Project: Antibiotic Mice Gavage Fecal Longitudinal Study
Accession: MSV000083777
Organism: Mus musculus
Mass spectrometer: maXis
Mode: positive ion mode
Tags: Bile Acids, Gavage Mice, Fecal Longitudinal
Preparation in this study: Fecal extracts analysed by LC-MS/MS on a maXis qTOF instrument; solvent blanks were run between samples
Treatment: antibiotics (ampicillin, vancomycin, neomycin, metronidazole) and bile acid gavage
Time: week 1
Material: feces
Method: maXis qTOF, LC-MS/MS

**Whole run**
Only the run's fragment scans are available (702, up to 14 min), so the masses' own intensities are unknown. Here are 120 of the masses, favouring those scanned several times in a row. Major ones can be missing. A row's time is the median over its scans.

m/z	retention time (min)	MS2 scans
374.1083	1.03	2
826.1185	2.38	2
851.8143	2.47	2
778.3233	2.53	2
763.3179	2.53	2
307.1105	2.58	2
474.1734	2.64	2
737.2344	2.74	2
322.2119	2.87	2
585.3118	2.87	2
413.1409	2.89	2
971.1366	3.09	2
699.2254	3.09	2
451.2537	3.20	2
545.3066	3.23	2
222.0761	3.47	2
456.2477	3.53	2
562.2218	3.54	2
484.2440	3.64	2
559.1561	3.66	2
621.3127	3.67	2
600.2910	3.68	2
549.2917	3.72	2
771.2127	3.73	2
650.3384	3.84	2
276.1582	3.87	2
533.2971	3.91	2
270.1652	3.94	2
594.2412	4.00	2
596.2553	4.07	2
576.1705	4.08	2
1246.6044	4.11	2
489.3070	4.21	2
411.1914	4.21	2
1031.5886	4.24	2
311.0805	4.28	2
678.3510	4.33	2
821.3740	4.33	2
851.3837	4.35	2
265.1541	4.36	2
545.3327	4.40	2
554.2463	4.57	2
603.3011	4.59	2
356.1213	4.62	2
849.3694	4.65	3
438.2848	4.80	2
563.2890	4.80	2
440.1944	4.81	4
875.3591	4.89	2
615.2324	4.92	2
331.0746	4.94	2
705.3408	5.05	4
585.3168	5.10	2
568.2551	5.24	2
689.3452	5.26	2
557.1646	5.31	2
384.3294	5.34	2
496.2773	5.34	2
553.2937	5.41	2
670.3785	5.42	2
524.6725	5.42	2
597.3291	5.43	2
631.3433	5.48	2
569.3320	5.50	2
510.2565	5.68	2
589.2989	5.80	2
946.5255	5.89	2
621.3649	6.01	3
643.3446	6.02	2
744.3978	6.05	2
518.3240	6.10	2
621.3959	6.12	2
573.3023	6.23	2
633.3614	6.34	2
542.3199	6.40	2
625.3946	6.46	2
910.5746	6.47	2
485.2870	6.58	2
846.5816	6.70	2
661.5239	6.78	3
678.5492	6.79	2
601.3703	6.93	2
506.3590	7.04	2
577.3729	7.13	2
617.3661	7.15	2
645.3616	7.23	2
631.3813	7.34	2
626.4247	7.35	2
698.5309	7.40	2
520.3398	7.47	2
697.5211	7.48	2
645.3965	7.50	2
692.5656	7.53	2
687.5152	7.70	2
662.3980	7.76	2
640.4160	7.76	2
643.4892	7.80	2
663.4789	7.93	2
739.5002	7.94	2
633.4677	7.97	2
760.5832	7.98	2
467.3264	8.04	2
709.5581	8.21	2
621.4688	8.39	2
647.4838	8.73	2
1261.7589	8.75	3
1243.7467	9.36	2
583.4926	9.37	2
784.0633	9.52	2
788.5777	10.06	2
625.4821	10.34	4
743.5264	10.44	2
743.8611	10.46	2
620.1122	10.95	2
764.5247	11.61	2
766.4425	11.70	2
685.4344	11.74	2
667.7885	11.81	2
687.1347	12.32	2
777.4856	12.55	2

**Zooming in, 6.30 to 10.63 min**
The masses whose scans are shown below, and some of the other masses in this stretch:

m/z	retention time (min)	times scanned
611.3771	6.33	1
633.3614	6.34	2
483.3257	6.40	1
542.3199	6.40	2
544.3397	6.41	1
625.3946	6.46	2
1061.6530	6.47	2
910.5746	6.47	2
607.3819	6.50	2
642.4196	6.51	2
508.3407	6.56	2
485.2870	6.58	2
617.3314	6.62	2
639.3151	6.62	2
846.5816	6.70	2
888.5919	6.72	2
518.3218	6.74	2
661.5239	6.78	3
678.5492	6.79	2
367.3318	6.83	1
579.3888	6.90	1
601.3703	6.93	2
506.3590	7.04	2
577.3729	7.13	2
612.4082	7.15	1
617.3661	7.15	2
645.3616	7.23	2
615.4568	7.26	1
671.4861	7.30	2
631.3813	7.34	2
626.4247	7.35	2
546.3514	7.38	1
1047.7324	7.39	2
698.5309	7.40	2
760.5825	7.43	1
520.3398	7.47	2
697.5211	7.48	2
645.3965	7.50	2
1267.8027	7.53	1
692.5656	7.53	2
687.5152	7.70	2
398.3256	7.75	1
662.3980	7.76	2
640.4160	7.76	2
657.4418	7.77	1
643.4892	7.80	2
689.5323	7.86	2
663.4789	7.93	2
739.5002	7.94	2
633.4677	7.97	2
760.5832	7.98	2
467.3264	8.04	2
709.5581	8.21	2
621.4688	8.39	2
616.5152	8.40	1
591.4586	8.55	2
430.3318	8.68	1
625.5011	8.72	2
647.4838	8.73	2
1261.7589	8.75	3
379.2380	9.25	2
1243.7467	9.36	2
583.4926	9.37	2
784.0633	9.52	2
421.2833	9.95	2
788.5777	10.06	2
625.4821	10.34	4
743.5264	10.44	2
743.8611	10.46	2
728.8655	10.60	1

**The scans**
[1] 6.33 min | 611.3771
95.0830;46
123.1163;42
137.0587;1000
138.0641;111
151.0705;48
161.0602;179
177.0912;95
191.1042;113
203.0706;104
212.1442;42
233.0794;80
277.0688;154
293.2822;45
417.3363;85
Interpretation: Ion formula C33H55O10+; adduct and structure open.
Peak assignments: m/z 123.1163 C9H15+ | m/z 137.0587 C8H9O2+ | m/z 161.0602 C10H9O2+ | m/z 177.0912 C11H13O2+ | m/z 203.0706 C12H11O3+ | m/z 233.0794 C13H13O4+ | m/z 277.0688 C14H13O6+ | m/z 293.2822 C20H37O+ | m/z 417.3363 C27H45O3+

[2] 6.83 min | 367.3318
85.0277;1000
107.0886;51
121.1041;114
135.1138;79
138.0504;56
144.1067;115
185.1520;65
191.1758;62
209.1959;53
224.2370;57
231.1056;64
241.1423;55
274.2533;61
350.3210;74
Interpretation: By mass alone: 85.0277 C4H5O2+. Tentative formulas, best first: C22H43N2O2+ 0.42. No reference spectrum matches.

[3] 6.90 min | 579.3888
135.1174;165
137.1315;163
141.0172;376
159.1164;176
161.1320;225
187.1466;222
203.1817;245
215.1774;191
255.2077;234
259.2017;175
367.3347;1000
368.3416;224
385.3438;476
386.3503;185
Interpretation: Ion formula C33H55O8+; adduct and structure open. Class: Steroids and steroid derivatives.
Peak assignments: m/z 135.1174 C10H15+ | m/z 137.1315 C10H17+ | m/z 141.0172 C6H5O4+ | m/z 159.1164 C12H15+ | m/z 161.1320 C12H17+ | m/z 187.1466 C14H19+ | m/z 367.3347 C27H43+ | m/z 368.3416 C27H44+• | m/z 385.3438 C27H45O+

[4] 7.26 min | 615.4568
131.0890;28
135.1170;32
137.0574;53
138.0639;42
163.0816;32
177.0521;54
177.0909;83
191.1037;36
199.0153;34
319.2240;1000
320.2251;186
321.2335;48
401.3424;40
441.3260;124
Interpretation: Ion formula C36H64NaO6+; adduct and structure open.
Peak assignments: m/z 137.0574 C6H10NaO2+ | m/z 177.0521 C8H10NaO3+ | m/z 177.0909 C11H13O2+ | m/z 401.3424 C27H45O2+

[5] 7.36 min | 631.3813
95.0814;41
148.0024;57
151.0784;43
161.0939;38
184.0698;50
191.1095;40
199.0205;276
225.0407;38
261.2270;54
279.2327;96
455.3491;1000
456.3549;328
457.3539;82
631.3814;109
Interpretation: Likely formula C34H56O9 ([M+Na]+, ion C34H56NaO9+).
Peak assignments: m/z 199.0205 C6H8NaO6+ | m/z 279.2327 C18H31O2+ | m/z 455.3491 C28H48NaO3+ | m/z 631.3814 C34H56NaO9+ precursor

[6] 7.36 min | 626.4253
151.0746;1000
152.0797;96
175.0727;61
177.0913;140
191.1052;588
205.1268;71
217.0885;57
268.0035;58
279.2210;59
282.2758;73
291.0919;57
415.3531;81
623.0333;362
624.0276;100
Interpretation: Appears at about the same time as scan 5, and the two masses fit one molecule, C34H56O9, as [M+Na]+ there and [M+NH4]+ here. So this ion is probably C34H60NO9+.
Peak assignments: m/z 151.0746 C9H11O2+ | m/z 177.0913 C11H13O2+ | m/z 191.1052 C12H15O2+

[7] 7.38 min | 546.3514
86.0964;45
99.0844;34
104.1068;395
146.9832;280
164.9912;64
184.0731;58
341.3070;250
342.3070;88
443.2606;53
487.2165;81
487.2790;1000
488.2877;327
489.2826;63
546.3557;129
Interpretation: Tentative: LPC 18:0 (C26H54NO7P, [M+Na]+). (lysophosphatidylcholine).
Peak assignments: m/z 86.0964 C5H12N+ | m/z 104.1068 C5H14NO+ | m/z 146.9832 C4H4O4P+ | m/z 341.3070 C24H39N+• | m/z 487.2790 C23H45NaO7P+ | m/z 546.3557 C26H54NNaO7P+ precursor

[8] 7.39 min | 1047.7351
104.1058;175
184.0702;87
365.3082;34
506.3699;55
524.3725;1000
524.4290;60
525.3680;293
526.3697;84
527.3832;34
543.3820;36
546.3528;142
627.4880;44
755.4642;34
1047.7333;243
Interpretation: Comes out with scan 7, and the two masses fit one molecule, C26H54NO7P, as [M+Na]+ there and [2M+H]+ here. So this ion is probably C52H109N2O14P2+.

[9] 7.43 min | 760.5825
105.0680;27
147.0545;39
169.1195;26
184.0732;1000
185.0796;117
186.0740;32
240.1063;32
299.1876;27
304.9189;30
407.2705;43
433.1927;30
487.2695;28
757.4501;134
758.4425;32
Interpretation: Level 3: PC 34:1 | C42H82NO8P | [M+H]+. Sum composition; the individual chains are not resolved.
Peak assignments: m/z 184.0732 C5H15NO4P+ | m/z 185.0796 C9H13O4+

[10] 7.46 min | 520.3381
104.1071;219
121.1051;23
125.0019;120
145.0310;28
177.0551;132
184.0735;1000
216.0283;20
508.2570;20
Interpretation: [M+H]+ of LPC 18:2, C26H50NO7P (rule-based lipid annotation). Double-bond position and branching are not determined.
Peak assignments: m/z 104.1071 C5H14NO+ | m/z 177.0551 C10H9O3+ | m/z 184.0735 C5H15NO4P+

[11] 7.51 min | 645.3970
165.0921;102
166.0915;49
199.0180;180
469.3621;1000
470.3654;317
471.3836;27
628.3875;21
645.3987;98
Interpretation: Best ion formula, uncertain: C35H58NaO9+. This scan alone may not settle the call.
Peak assignments: m/z 469.3621 C29H50NaO3+ | m/z 645.3987 C35H58NaO9+ precursor

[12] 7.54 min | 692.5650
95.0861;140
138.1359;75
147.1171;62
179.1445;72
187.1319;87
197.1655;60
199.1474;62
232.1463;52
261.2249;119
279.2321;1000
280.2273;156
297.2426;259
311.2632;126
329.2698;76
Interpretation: By mass alone: 147.1171 C11H15+, 95.0861 C7H11+. No formula scored well. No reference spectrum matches.

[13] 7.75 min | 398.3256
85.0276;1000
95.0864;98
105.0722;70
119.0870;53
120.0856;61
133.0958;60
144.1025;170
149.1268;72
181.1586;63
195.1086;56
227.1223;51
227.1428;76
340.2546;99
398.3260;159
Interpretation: Ion formula C23H44NO4+; adduct and structure open. Class: Fatty Acyls.
Peak assignments: m/z 85.0276 C4H5O2+ | m/z 181.1586 C12H21O+ | m/z 398.3260 C23H44NO4+ precursor

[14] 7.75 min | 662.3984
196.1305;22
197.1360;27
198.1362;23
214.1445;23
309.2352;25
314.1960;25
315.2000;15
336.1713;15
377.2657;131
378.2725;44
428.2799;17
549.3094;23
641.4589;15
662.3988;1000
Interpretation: Likely Enniatin B, CC(C)C1OC(=O)C(C(C)C)N(C)C(=O)C(C(C)C)OC(=O)C(C(C)C)N(C)C(=O)C(C(C)C)OC(=O)C(C(C)C)N(C)C1=O or a close isomer (C33H57N3O9, [M+Na]+). Class: Peptidomimetics.
Chance of each structure for C33H57N3O9 [M+Na]+: Enniatin B, CC(C)C1OC(=O)C(C(C)C)N(C)C(=O)C(C(C)C)OC(=O)C(C(C)C)N(C)C(=O)C(C(C)C)OC(=O)C(C(C)C)N(C)C1=O: 0.36 | CCC(C)C1OC(=O)C(C(C)C)N(C)C(=O)C(C(C)C)OC(=O)C(C(C)C)N(C)C(=O)C(C(C)C)OC(=O)C(C(C)C)NC1=O: 0.04 | CCC(C)C1C(=O)OC(C(C)C)C(=O)N(C)C(CC)C(=O)OC(C(C)C)C(=O)N(C)C(C(C)C)C(=O)OC(C(C)C)C(=O)N1C (in silico): 0.03 | other: 0.57
Peak assignments: m/z 196.1305 C9H19NNaO2+ | m/z 214.1445 C12H19N2Na+• | m/z 314.1960 C16H28NO5+ | m/z 428.2799 C26H38NO4+ | m/z 662.3988 C33H57N3NaO9+ precursor

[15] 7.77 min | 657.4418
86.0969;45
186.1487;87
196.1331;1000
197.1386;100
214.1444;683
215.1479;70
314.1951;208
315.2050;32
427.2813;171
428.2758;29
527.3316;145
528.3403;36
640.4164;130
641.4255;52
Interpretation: Appears at about the same time as scan 14, and the two masses fit one molecule, C33H57N3O9, as [M+Na]+ there and [M+NH4]+ here. [M+NH4]+, C33H57N3O9, CC(C)C1OC(=O)C(C(C)C)N(C)C(=O)C(C(C)C)OC(=O)C(C(C)C)N(C)C(=O)C(C(C)C)OC(=O)C(C(C)C)N(C)C1=O, Enniatin B [level 2]. (Organic acids and derivatives / Peptidomimetics).
Peak assignments: m/z 86.0969 C5H12N+ | m/z 186.1487 C10H20NO2+ | m/z 196.1331 C11H18NO2+ | m/z 314.1951 C16H28NO5+ | m/z 315.2050 C19H27N2O2+ | m/z 427.2813 C22H39N2O6+ | m/z 527.3316 C27H47N2O8+ | m/z 528.3403 C30H46N3O5+ | m/z 640.4164 C33H58N3O9+

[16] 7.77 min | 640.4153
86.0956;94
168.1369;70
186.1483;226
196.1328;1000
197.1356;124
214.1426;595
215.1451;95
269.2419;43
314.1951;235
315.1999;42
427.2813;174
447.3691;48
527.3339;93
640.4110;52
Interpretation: Elutes with scan 14, and together they fit one molecule, C33H57N3O9, as [M+Na]+ there and [M+H]+ here. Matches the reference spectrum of Enniatin B. Formula C33H57N3O9, ion [M+H]+, structure CC(C)C1OC(=O)C(C(C)C)N(C)C(=O)C(C(C)C)OC(=O)C(C(C)C)N(C)C(=O)C(C(C)C)OC(=O)C(C(C)C)N(C)C1=O. Class: Organic acids and derivatives / Peptidomimetics.
Peak assignments: m/z 86.0956 C5H12N+ | m/z 168.1369 C10H18NO+ | m/z 186.1483 C10H20NO2+ | m/z 196.1328 C11H18NO2+ | m/z 214.1426 C11H20NO3+ | m/z 314.1951 C16H28NO5+ | m/z 427.2813 C22H39N2O6+ | m/z 640.4110 C33H58N3O9+ precursor

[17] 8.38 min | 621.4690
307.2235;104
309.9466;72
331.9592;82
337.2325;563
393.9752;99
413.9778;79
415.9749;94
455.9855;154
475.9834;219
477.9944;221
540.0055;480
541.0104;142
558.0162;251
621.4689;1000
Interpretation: Best ion formula, uncertain: C35H66NaO7+. This scan alone may not settle the call.

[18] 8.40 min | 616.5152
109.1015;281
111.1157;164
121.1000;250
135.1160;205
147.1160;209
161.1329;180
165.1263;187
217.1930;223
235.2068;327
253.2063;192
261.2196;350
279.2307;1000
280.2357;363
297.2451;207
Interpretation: Ion formula C35H70NO7+; adduct and structure open.
Peak assignments: m/z 109.1015 C8H13+ | m/z 111.1157 C8H15+ | m/z 121.1000 C9H13+ | m/z 135.1160 C10H15+ | m/z 147.1160 C11H15+ | m/z 161.1329 C12H17+ | m/z 165.1263 C11H17O+ | m/z 261.2196 C18H29O+ | m/z 279.2307 C18H31O2+ | m/z 297.2451 C21H31N+•

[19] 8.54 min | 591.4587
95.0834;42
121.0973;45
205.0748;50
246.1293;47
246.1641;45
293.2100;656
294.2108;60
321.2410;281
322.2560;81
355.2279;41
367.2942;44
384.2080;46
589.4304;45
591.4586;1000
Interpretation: Best ion formula, uncertain: C34H64NaO6+. This scan alone may not settle the call.
Peak assignments: m/z 293.2100 C18H29O3+ | m/z 321.2410 C20H33O3+ | m/z 591.4586 C34H64NaO6+ precursor

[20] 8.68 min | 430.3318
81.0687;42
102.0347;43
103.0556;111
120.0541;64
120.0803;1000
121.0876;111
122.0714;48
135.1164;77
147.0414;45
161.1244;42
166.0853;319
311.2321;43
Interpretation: Likely formula C27H43NO3 ([M+H]+, ion C27H44NO3+). Class: Carboxylic acids and derivatives.
Peak assignments: m/z 81.0687 C6H9+ | m/z 120.0803 C8H10N+ | m/z 121.0876 C8H11N+• | m/z 135.1164 C10H15+ | m/z 166.0853 C9H12NO2+

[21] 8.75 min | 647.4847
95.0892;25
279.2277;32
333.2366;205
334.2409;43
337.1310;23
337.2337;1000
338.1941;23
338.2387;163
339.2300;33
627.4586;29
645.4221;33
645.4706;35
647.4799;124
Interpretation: Likely formula C37H68O7 ([M+Na]+, ion C37H68NaO7+). This ion alone may not settle the call.
Peak assignments: m/z 337.2337 C18H34NaO4+ | m/z 647.4799 C37H68NaO7+ precursor

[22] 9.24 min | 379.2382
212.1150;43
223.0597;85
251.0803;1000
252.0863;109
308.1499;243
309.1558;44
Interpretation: [M+H]+ of C24H30N2O2; best candidate, uncertain: 1,4-bis(pentylamino)anthracene-9,10-dione, CCCCCNc1ccc(NCCCCC)c2c1C(=O)c1ccccc1C2=O. Class: Anthracenes.
Chance of each structure for C24H30N2O2 [M+H]+: 1,4-bis(pentylamino)anthracene-9,10-dione, CCCCCNc1ccc(NCCCCC)c2c1C(=O)c1ccccc1C2=O: 0.51 | 1,4-bis(3-methylbutylamino)anthracene-9,10-dione, CC(C)CCNc1ccc(NCCC(C)C)c2c1C(=O)c1ccccc1C2=O: 0.10 | other: 0.39
Peak assignments: m/z 251.0803 C15H11N2O2+ | m/z 308.1499 C19H20N2O2+•

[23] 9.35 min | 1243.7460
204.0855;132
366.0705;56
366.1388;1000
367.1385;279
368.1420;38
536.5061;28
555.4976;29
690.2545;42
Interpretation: Best ion formula, uncertain: C60H111N2O24+. This scan alone may not settle the call.
Chance of each structure for C60H110N2O24 [M+H]+: GA1 t18:0/16:1, CCCCCCCCCC=CCCCCC(=O)NC(COC1OC(CO)C(OC2OC(CO)C(OC3OC(CO)C(O)C(OC4OC(CO)C(O)C(O)C4O)C3NC(C)=O)C(O)C2O)C(O)C1O)C(O)C(O)CCCCCCCCCCCCCC: 0.11 | Gb4Cer t18:0/16:1, CCCCCCC=CCCCCCCCC(=O)NC(COC1OC(CO)C(OC2OC(CO)C(OC3OC(CO)C(O)C(OC4OC(CO)C(O)C(O)C4NC(C)=O)C3O)C(O)C2O)C(O)C1O)C(O)C(O)CCCCCCCCCCCCCC: 0.07 | iGb4Cer t18:0/16:1, CCCCCCC=CCCCCCCCC(=O)NC(COC1OC(CO)C(OC2OC(CO)C(O)C(OC3OC(CO)C(O)C(OC4OC(CO)C(O)C(O)C4NC(C)=O)C3O)C2O)C(O)C1O)C(O)C(O)CCCCCCCCCCCCCC: 0.03 | other: 0.79
Peak assignments: m/z 204.0855 C8H14NO5+ | m/z 366.1388 C14H24NO10+ | m/z 367.1385 C18H23O8+

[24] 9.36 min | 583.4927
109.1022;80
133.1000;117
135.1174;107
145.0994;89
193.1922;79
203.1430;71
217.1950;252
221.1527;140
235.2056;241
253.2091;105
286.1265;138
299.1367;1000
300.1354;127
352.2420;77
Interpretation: Best ion formula, uncertain: C35H67O6+. This ion alone may not settle the call. Much of the strong signal is not assigned to this ion.

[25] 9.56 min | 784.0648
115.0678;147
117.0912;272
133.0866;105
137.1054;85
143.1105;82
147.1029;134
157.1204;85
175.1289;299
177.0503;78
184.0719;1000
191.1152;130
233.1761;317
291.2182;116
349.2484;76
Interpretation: By mass alone: 117.0912 C6H13O2+. No formula scored well. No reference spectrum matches.

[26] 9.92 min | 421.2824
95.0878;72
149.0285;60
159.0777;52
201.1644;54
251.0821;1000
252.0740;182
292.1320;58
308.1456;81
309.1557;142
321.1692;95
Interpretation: Likely formula C27H36N2O2 ([M+H]+, ion C27H37N2O2+). Class: Anthracenes. This scan alone may not settle the call.
Chance of each structure for C27H36N2O2 [M+H]+: 1-(2-ethylhexylamino)-4-(pentylamino)anthracene-9,10-dione, CCCCCNc1ccc(NCC(CC)CCCC)c2c1C(=O)c1ccccc1C2=O: 0.08 | CCCCCCCCNc1ccc(NCCCCC)c2c1C(=O)c1ccccc1C2=O (in silico): 0.08 | CCCCC(CC)CNc1ccc(NCCC(C)C)c2c1C(=O)c1ccccc1C2=O: 0.07 | other: 0.77
Peak assignments: m/z 251.0821 C15H11N2O2+ | m/z 292.1320 C19H18NO2+

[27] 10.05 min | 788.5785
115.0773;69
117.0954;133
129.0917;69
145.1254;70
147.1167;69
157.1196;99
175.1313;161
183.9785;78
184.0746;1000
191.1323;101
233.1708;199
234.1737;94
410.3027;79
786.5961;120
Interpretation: Best ion formula, uncertain: C43H83NO9P+.
Peak assignments: m/z 147.1167 C11H15+ | m/z 184.0746 C12H10NO+

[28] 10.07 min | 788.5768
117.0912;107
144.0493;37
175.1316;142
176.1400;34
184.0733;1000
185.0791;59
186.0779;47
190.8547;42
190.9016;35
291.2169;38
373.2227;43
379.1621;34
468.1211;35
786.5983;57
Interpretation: Best ion formula, uncertain: C43H83NO9P+.
Peak assignments: m/z 117.0912 C6H13O2+ | m/z 175.1316 C9H19O3+ | m/z 184.0733 C5H15NO4P+

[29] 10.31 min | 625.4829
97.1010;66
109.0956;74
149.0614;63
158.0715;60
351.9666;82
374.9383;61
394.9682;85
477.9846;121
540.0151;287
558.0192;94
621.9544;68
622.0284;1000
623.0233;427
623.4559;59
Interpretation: By mass alone: 97.1010 C7H13+. No formula scored well. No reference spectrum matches.

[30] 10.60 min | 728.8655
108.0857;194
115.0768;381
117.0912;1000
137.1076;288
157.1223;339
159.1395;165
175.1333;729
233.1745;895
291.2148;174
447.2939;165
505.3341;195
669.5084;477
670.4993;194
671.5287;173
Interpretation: By mass alone: 157.1223 C9H17O2+, 137.1076 C8H13N2+, 117.0912 C6H13O2+. No formula scored well. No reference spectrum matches.

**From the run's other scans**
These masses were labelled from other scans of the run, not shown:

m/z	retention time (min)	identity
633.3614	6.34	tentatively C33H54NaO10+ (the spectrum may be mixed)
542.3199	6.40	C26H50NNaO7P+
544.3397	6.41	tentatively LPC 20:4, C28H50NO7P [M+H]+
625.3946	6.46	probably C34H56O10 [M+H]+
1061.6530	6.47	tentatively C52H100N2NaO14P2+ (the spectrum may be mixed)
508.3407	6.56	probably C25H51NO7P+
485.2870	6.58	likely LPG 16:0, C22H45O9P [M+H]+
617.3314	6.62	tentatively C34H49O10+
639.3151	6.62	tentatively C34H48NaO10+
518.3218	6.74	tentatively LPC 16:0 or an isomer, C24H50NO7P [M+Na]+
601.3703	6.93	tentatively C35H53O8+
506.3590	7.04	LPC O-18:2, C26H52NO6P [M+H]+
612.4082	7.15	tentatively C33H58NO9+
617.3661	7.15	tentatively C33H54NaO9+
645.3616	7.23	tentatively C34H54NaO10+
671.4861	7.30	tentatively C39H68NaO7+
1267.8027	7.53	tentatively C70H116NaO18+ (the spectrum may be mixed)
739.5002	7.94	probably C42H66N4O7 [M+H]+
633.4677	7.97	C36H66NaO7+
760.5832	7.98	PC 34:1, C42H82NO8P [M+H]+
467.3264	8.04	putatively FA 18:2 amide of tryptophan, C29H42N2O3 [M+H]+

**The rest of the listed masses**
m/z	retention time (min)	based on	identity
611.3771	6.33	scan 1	C33H55O10+
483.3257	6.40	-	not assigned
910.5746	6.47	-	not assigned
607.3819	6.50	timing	probably [M+H-H2O]+ of the molecule that gives 625.3946 (C34H56O10)
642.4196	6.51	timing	probably [M+NH4]+ of the molecule that gives 625.3946 (C34H56O10)
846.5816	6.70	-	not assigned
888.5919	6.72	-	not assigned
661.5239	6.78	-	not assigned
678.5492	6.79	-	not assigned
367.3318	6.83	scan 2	not assigned
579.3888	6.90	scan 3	C33H55O8+
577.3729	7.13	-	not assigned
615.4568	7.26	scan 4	C36H64NaO6+
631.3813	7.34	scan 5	probably C34H56O9 [M+Na]+
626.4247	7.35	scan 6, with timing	probably [M+NH4]+ of the molecule that gives 631.3813 (C34H56O9)
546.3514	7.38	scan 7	tentatively LPC 18:0 or an isomer, C26H54NO7P [M+Na]+
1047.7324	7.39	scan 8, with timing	probably [2M+H]+ of the molecule that gives 546.3514 (tentatively LPC 18:0 or an isomer)
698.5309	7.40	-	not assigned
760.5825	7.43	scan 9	PC 34:1, C42H82NO8P [M+H]+
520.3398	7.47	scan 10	LPC 18:2, C26H50NO7P [M+H]+
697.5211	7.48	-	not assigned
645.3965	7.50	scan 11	tentatively C35H58NaO9+
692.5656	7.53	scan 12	not assigned
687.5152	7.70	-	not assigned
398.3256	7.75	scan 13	C23H44NO4+
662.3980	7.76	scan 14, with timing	probably [M+Na]+ of the molecule that gives 640.4160 (putatively Enniatin B)
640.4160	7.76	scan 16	putatively Enniatin B, C33H57N3O9 [M+H]+
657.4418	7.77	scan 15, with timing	probably [M+NH4]+ of the molecule that gives 640.4160 (putatively Enniatin B)
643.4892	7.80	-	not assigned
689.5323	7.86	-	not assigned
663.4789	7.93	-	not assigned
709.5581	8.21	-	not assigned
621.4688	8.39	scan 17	tentatively C35H66NaO7+
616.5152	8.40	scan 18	C35H70NO7+
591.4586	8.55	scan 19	tentatively C34H64NaO6+
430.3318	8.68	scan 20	probably C27H43NO3 [M+H]+
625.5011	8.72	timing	probably [M+H]+ of the molecule that gives 647.4838 (C37H68O7)
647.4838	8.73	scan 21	probably C37H68O7 [M+Na]+
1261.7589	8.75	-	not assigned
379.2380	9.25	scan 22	tentatively 1,4-bis(pentylamino)anthracene-9,10-dione, C24H30N2O2 [M+H]+, usually a lab contaminant
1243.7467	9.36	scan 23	tentatively C60H111N2O24+
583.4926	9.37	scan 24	tentatively C35H67O6+ (the spectrum may be mixed)
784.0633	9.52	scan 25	not assigned
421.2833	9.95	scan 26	probably C27H36N2O2 [M+H]+
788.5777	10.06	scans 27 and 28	tentatively C43H83NO9P+
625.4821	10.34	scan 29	not assigned
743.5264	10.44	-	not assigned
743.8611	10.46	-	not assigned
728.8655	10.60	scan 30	not assigned

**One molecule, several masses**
- At 6.46 min, 3 masses probably come from one molecule, C34H56O10: 625.3946 [M+H]+, 642.4196 [M+NH4]+ and 607.3819 [M+H-H2O]+.
- At 7.34 min, 2 masses probably come from one molecule, C34H56O9: 631.3813 [M+Na]+ and 626.4247 [M+NH4]+.
- At 7.38 min, 2 masses probably come from one molecule, tentatively LPC 18:0 or an isomer (C26H54NO7P): 546.3514 [M+Na]+ and 1047.7324 [2M+H]+.
- At 7.76 min, 3 masses probably come from one molecule, putatively Enniatin B (C33H57N3O9): 640.4160 [M+H]+, 662.3980 [M+Na]+ and 657.4418 [M+NH4]+.
- At 8.73 min, 2 masses probably come from one molecule, C37H68O7: 647.4838 [M+Na]+ and 625.5011 [M+H]+.